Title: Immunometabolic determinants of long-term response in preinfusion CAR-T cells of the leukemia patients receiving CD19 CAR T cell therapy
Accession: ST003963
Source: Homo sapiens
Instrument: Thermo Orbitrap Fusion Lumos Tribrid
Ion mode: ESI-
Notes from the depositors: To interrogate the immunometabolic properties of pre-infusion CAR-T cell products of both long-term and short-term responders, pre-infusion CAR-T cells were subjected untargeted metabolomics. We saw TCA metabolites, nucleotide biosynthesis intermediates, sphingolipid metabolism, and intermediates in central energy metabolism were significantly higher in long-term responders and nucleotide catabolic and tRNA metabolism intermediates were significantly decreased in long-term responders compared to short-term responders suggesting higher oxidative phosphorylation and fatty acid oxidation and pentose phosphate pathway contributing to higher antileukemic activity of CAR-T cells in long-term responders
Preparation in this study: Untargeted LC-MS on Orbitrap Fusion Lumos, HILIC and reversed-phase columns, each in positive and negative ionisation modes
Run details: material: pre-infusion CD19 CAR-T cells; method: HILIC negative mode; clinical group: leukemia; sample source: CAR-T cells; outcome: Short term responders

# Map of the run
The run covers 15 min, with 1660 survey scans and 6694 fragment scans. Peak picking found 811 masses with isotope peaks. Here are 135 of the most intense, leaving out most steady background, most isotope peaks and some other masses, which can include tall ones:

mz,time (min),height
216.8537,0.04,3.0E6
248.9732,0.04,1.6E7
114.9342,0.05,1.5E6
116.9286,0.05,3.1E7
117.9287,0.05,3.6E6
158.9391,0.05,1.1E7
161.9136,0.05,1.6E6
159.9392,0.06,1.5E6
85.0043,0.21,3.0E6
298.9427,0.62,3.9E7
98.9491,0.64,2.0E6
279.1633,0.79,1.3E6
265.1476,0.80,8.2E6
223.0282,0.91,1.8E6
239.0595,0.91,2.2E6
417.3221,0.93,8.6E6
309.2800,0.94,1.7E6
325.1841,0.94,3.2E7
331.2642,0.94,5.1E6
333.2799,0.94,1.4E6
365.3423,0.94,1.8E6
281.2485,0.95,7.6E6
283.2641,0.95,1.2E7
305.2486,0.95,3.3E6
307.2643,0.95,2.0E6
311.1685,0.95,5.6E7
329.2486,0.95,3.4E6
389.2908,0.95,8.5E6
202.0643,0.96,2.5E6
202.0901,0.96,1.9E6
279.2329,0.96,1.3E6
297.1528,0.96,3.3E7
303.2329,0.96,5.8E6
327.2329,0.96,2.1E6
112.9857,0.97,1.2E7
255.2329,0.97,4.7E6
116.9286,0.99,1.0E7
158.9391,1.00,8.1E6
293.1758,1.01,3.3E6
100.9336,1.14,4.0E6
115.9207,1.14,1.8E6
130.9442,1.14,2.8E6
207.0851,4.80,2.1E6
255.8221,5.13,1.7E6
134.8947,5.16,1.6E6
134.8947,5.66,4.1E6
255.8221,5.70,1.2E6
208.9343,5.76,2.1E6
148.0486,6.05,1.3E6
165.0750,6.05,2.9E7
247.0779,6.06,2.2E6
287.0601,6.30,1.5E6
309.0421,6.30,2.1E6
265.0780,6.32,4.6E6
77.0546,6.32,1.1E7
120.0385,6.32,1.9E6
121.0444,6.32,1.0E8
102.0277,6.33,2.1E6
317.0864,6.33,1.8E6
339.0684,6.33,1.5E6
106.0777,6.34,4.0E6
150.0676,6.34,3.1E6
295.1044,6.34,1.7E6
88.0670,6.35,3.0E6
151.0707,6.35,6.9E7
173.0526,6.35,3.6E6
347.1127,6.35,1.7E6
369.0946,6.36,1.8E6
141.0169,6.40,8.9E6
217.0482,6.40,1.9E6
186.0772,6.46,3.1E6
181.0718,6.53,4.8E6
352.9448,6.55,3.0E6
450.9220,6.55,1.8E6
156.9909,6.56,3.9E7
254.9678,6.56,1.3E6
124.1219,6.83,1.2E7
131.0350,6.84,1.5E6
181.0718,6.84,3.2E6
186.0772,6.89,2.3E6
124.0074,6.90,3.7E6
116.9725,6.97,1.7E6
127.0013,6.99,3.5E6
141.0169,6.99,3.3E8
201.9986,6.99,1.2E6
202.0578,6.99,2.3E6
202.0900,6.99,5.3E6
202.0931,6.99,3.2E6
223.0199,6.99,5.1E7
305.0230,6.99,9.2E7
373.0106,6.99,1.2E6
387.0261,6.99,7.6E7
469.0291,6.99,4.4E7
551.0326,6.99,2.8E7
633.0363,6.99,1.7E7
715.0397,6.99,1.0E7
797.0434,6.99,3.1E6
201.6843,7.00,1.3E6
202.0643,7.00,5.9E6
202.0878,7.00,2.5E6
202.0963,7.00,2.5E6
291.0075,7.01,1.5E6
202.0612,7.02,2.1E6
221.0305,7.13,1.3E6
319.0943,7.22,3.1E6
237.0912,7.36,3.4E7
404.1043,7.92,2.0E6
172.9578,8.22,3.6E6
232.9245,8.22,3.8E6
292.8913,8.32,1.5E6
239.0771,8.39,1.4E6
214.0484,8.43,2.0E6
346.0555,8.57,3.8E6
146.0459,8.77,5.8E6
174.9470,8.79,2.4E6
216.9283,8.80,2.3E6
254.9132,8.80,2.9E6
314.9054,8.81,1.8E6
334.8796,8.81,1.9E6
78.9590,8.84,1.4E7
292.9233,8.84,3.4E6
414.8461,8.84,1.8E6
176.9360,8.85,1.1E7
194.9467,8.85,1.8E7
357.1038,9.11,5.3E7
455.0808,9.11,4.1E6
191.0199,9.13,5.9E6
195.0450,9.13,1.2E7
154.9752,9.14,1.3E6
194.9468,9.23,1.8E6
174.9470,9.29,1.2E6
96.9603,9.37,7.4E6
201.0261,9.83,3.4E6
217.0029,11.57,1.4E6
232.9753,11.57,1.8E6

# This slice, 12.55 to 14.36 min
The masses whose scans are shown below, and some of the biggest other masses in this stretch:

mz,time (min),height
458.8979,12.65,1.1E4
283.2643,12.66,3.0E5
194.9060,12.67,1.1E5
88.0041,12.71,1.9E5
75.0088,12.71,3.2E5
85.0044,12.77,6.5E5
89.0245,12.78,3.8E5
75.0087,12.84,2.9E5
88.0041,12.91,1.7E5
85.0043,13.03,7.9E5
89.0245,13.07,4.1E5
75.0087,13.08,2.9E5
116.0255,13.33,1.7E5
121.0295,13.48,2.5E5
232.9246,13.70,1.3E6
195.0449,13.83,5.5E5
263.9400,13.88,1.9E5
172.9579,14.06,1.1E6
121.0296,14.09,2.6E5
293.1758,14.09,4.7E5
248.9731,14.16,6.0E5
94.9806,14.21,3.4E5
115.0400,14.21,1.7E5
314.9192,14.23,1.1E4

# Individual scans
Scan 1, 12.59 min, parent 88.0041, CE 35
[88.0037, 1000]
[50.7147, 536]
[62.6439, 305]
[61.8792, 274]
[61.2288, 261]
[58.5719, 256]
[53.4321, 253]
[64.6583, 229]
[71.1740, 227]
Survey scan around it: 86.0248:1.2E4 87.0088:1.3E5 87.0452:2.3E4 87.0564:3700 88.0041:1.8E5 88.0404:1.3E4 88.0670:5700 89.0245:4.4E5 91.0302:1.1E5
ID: The ion is C2H2NO3-. This scan alone may not settle the call. Some main peaks are unassigned, so the spectrum may be mixed.

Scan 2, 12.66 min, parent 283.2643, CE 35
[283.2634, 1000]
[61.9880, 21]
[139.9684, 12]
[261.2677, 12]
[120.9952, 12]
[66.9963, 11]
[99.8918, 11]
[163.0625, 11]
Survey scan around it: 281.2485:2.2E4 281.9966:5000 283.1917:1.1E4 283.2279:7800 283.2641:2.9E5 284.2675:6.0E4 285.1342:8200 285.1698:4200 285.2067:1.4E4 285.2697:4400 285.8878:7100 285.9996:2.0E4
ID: Ion formula probably C18H35O2-.

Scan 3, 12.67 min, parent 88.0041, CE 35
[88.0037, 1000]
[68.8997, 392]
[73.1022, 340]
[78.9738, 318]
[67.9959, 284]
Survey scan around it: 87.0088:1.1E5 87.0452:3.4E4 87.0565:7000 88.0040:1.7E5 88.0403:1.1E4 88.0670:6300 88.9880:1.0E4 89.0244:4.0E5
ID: The ion is C2H2NO3-.

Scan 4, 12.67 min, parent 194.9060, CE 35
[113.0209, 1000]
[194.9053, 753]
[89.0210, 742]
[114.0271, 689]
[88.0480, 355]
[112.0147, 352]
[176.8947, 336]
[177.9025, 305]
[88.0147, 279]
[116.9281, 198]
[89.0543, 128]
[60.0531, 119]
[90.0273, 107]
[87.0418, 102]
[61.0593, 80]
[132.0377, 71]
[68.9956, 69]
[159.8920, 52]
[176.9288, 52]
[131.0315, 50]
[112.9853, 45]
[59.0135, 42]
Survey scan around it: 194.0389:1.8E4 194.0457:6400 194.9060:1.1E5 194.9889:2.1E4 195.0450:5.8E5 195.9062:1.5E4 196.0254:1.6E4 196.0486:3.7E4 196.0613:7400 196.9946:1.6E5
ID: Reads as metal adduct ion. Confidence 0.85. The spectrum may be mixed.

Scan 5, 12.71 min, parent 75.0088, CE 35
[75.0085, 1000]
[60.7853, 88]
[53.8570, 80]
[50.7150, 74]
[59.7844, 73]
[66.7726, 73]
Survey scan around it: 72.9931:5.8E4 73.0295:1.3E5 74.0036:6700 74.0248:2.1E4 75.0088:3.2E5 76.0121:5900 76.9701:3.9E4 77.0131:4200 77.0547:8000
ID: The ion is C2H3O3-. This scan alone may not settle the call.

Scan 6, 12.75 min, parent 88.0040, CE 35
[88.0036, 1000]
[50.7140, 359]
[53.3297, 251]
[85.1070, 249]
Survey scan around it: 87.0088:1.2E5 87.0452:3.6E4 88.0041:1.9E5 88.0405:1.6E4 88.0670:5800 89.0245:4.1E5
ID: The ion is C2H2NO3-. This scan alone may not settle the call.

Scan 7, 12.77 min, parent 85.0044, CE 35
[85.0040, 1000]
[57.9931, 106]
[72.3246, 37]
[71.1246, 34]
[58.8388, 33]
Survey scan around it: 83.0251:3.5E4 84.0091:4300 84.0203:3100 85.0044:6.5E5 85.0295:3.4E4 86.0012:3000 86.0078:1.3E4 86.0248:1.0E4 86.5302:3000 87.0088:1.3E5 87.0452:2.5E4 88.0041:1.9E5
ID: C2HN2O2-; most likely C2H2N2O2 as [M-H]-. No structure assigned. This scan alone may not settle the call. Confidence 0.93.
Fragment ions: 57.9931 = CNO2- (HCN lost) | 85.0040 = C2HN2O2- (precursor)
Ranked candidates for C2H2N2O2 [M-H]-: 1-cyano-N-hydroxyformamide, N#CC(=O)NO, p=5% | 1,2,4-oxadiazol-3-one, O=c1nco[nH]1, p=4% | 1,2,5-oxadiazol-3-one, Oc1cnon1 (in silico), p=3% | other, p=88%

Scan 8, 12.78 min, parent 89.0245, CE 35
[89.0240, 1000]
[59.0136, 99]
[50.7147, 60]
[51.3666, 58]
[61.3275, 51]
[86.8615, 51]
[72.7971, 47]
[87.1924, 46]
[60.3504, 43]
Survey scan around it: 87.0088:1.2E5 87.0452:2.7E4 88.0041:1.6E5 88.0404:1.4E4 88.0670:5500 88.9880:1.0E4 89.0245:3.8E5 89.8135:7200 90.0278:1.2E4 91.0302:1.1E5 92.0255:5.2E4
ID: The ion is C3H5O3-. This scan alone may not settle the call.

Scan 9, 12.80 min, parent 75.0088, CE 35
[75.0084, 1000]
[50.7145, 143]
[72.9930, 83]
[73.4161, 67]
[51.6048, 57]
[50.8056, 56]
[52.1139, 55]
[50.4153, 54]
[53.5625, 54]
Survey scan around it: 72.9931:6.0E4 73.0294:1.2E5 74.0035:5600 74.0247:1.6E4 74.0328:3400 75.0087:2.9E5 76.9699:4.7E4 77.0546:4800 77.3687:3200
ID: The ion is C2H3O3-. This scan alone may not settle the call.

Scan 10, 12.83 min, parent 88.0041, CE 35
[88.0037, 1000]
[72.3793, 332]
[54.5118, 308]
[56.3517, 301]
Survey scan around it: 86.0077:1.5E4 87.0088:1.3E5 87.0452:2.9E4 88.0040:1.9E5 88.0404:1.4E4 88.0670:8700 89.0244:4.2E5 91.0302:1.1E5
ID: Ion formula probably C2H2NO3-. This scan alone may not settle the call.

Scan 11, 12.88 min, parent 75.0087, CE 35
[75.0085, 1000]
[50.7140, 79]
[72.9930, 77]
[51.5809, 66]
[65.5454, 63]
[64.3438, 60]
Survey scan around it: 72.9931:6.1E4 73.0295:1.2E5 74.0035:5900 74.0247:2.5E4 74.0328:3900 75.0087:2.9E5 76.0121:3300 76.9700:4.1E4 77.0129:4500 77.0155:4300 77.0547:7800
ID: The ion is C2H3O3-. This scan alone may not settle the call.

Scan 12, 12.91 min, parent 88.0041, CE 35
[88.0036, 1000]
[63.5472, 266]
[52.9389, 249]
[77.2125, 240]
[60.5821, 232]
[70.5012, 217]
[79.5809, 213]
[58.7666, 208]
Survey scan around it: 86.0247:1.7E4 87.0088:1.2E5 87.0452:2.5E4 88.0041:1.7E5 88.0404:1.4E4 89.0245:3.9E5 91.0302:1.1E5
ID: The ion is C2H2NO3-. This scan alone may not settle the call. Some main peaks are unassigned, so the spectrum may be mixed.

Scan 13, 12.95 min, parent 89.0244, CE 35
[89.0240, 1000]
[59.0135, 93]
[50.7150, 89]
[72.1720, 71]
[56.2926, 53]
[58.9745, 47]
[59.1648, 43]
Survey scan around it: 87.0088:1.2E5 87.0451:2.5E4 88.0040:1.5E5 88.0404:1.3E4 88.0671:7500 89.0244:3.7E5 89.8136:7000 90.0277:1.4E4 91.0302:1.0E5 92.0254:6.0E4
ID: The ion is C3H5O3-. This scan alone may not settle the call.

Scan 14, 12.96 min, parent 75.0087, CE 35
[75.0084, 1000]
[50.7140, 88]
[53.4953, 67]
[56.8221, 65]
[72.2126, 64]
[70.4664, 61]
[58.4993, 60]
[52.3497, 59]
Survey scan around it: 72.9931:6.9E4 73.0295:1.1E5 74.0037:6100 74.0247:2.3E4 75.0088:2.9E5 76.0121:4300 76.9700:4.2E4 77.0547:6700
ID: The ion is C2H3O3-. This scan alone may not settle the call.

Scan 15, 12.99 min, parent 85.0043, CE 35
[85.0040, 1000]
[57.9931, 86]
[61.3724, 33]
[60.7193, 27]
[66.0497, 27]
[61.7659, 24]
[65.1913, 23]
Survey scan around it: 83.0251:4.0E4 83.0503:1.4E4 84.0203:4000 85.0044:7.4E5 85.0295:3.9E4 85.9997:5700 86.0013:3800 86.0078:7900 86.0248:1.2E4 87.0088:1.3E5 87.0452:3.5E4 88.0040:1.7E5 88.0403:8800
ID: The ion is C2HN2O2-. This scan alone may not settle the call.

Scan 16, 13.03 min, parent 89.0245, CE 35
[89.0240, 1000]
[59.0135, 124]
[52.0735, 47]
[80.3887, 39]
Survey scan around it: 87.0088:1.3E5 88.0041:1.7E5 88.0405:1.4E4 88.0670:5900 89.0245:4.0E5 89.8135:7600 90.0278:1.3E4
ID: C3H5O3-; most likely C3H6O3 as [M-H]-. No structure assigned. This scan alone may not settle the call. Confidence 0.83.
Fragment ions: 59.0135 = C2H3O2- (CH2O lost) | 89.0240 = C3H5O3- (precursor)
Ranked candidates for C3H6O3 [M-H]-: cyclopropane-1,1,2-triol, OC1CC1(O)O, p=25% | Dihydroxyacetone, O=C(CO)CO, p=10% | 3-(hydroxymethyl)oxiran-2-ol, OCC1OC1O, p=10% | other, p=55%

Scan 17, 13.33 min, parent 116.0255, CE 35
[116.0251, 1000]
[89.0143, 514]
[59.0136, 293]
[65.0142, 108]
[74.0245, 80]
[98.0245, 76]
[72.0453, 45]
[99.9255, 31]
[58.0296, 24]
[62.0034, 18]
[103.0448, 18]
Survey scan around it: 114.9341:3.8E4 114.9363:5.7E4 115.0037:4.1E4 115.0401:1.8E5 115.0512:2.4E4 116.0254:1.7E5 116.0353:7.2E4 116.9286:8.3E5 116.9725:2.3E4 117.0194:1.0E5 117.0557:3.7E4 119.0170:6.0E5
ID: C6H2N3-; most likely C6H3N3 as [M-H]-. No structure assigned.

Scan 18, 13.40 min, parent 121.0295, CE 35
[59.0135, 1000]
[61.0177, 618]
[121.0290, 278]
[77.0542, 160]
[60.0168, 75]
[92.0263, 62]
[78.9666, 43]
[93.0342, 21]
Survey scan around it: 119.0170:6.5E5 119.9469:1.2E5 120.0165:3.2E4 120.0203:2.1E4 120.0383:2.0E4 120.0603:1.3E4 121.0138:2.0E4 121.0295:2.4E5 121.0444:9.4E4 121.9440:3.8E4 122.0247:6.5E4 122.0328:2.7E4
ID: C7H5O2-; most likely C7H6O2 as [M-H]-. No structure assigned.

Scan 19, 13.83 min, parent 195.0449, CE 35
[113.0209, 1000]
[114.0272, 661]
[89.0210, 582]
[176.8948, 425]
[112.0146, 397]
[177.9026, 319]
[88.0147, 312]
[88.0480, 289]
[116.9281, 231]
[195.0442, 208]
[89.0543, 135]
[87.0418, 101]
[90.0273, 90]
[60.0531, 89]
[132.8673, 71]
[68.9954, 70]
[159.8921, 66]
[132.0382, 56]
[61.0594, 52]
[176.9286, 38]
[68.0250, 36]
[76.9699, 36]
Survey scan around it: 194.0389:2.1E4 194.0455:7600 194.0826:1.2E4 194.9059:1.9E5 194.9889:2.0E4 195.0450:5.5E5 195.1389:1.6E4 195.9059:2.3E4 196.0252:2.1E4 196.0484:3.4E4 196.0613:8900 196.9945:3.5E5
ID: Ion formula probably C5H11N2O4S-. The call may need more than this one scan. Some main peaks are unassigned, so the spectrum may be mixed.

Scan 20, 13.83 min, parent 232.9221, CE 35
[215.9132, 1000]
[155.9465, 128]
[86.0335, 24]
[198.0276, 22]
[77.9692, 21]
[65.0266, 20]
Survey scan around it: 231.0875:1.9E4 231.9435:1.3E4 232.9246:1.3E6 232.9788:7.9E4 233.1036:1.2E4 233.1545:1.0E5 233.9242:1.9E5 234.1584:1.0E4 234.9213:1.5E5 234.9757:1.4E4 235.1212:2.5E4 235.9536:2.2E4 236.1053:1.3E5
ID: Reads as inorganic or metal-containing ion. Confidence 0.80.

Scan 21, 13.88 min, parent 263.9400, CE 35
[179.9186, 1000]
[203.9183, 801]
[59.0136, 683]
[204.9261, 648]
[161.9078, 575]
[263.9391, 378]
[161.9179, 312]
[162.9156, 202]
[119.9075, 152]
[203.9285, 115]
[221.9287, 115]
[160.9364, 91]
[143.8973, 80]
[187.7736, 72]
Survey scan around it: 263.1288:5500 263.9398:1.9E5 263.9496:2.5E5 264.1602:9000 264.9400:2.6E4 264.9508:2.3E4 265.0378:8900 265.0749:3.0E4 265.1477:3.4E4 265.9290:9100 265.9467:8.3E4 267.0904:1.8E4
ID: Reads as inorganic or metal-containing ion. Confidence 0.80. The spectrum may be mixed.

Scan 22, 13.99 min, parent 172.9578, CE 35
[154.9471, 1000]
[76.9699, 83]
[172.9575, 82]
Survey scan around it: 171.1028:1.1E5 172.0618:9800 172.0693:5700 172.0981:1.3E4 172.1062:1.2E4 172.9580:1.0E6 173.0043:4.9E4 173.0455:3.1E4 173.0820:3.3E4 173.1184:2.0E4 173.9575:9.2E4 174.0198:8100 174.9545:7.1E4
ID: Reads as inorganic or metal-containing ion. Confidence 0.80.

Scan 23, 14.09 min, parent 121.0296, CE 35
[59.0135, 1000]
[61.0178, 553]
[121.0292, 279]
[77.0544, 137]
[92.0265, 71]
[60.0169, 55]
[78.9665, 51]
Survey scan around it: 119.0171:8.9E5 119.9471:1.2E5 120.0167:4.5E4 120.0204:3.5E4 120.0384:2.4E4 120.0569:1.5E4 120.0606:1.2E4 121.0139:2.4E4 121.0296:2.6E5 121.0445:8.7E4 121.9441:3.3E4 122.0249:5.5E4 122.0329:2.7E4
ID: C7H5O2-; most likely C7H6O2 as [M-H]-. No structure assigned.

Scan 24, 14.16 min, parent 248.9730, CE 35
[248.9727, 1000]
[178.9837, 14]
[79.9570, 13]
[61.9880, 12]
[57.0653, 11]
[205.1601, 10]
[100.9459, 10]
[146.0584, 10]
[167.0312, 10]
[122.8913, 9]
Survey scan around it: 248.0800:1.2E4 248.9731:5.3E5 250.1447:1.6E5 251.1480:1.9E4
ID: Reads as inorganic or metal-containing ion. This scan alone may not settle the call. Confidence 0.78.

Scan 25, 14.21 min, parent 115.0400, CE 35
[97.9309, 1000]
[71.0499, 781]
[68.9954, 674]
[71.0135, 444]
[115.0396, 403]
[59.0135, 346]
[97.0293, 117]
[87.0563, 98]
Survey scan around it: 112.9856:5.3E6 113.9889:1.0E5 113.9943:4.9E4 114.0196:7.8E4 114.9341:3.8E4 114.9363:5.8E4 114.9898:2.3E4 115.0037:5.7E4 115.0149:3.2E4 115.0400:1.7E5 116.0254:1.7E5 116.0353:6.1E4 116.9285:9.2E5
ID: The ion is C5H7O3-. Confidence 1.00. The spectrum may be mixed.
Fragment ions: 59.0135 = C2H3O2- (C3H4O lost) | 71.0135 = C3H3O2- (C2H4O lost) | 71.0499 = C4H7O- (CO2 lost) | 97.0293 = C5H5O2- (H2O lost) | 115.0396 = C5H7O3- (precursor)

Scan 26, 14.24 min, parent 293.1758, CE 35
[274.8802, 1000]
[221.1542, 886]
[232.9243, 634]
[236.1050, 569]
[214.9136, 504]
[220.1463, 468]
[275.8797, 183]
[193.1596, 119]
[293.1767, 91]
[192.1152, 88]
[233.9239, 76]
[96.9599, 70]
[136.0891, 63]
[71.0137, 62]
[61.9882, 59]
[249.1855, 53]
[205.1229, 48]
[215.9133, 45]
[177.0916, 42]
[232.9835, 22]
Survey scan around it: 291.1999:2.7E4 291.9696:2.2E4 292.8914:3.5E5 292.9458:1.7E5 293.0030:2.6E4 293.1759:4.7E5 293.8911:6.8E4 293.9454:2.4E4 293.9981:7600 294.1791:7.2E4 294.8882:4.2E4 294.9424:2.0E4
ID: C17H25O4-; most likely C17H26O4 as [M-H]-. No structure assigned. Some main peaks are unassigned, so the spectrum may be mixed. The spectrum may be mixed.

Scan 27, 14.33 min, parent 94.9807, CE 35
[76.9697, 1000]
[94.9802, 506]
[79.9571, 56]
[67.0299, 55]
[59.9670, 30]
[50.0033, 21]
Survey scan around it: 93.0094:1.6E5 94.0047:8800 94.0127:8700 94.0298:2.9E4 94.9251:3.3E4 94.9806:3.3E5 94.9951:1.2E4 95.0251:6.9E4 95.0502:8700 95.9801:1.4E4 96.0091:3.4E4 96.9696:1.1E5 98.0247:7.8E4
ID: Reads as inorganic or metal-containing ion. Confidence 0.80.

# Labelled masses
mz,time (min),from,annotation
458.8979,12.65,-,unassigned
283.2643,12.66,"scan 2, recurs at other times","tentatively C18H35O2- (perhaps background, or a peak's tail)"
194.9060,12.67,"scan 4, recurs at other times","probably a metal adduct ion (perhaps background, or a peak's tail)"
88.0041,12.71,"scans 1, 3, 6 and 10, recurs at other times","probably C2H2NO3- (the spectrum may be mixed) (perhaps background, or a peak's tail)"
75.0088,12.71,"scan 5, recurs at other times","probably C2H3O3- (perhaps background, or a peak's tail)"
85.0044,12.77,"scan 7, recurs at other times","probably C2H2N2O2 [M-H]- (perhaps background, or a peak's tail)"
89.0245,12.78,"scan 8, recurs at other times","probably C3H5O3- (perhaps background, or a peak's tail)"
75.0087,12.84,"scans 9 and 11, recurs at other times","probably C2H3O3- (perhaps background, or a peak's tail)"
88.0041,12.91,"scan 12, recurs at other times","probably C2H2NO3- (the spectrum may be mixed) (perhaps background, or a peak's tail)"
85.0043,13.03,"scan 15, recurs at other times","probably C2HN2O2- (perhaps background, or a peak's tail)"
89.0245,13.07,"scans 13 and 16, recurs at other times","probably C3H6O3 [M-H]- (perhaps background, or a peak's tail)"
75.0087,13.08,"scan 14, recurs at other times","probably C2H3O3- (perhaps background, or a peak's tail)"
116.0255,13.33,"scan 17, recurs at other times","probably C6H3N3 [M-H]- (perhaps background, or a peak's tail)"
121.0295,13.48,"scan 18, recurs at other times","probably C7H6O2 [M-H]- (perhaps background, or a peak's tail)"
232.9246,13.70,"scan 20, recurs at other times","probably an inorganic or metal-containing ion (perhaps background, or a peak's tail)"
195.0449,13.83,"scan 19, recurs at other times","tentatively C5H11N2O4S- (the spectrum may be mixed) (perhaps background, or a peak's tail)"
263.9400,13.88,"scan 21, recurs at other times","probably an inorganic or metal-containing ion (perhaps background, or a peak's tail)"
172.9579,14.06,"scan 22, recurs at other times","probably an inorganic or metal-containing ion (perhaps background, or a peak's tail)"
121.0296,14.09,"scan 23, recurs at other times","probably C7H6O2 [M-H]- (perhaps background, or a peak's tail)"
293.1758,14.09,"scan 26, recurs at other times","probably C17H26O4 [M-H]- (the spectrum may be mixed) (perhaps background, or a peak's tail)"
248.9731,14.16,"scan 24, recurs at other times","probably an inorganic or metal-containing ion (perhaps background, or a peak's tail)"
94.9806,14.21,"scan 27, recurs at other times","probably an inorganic or metal-containing ion (perhaps background, or a peak's tail)"
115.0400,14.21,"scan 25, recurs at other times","C5H7O3- (the spectrum may be mixed) (perhaps background, or a peak's tail)"
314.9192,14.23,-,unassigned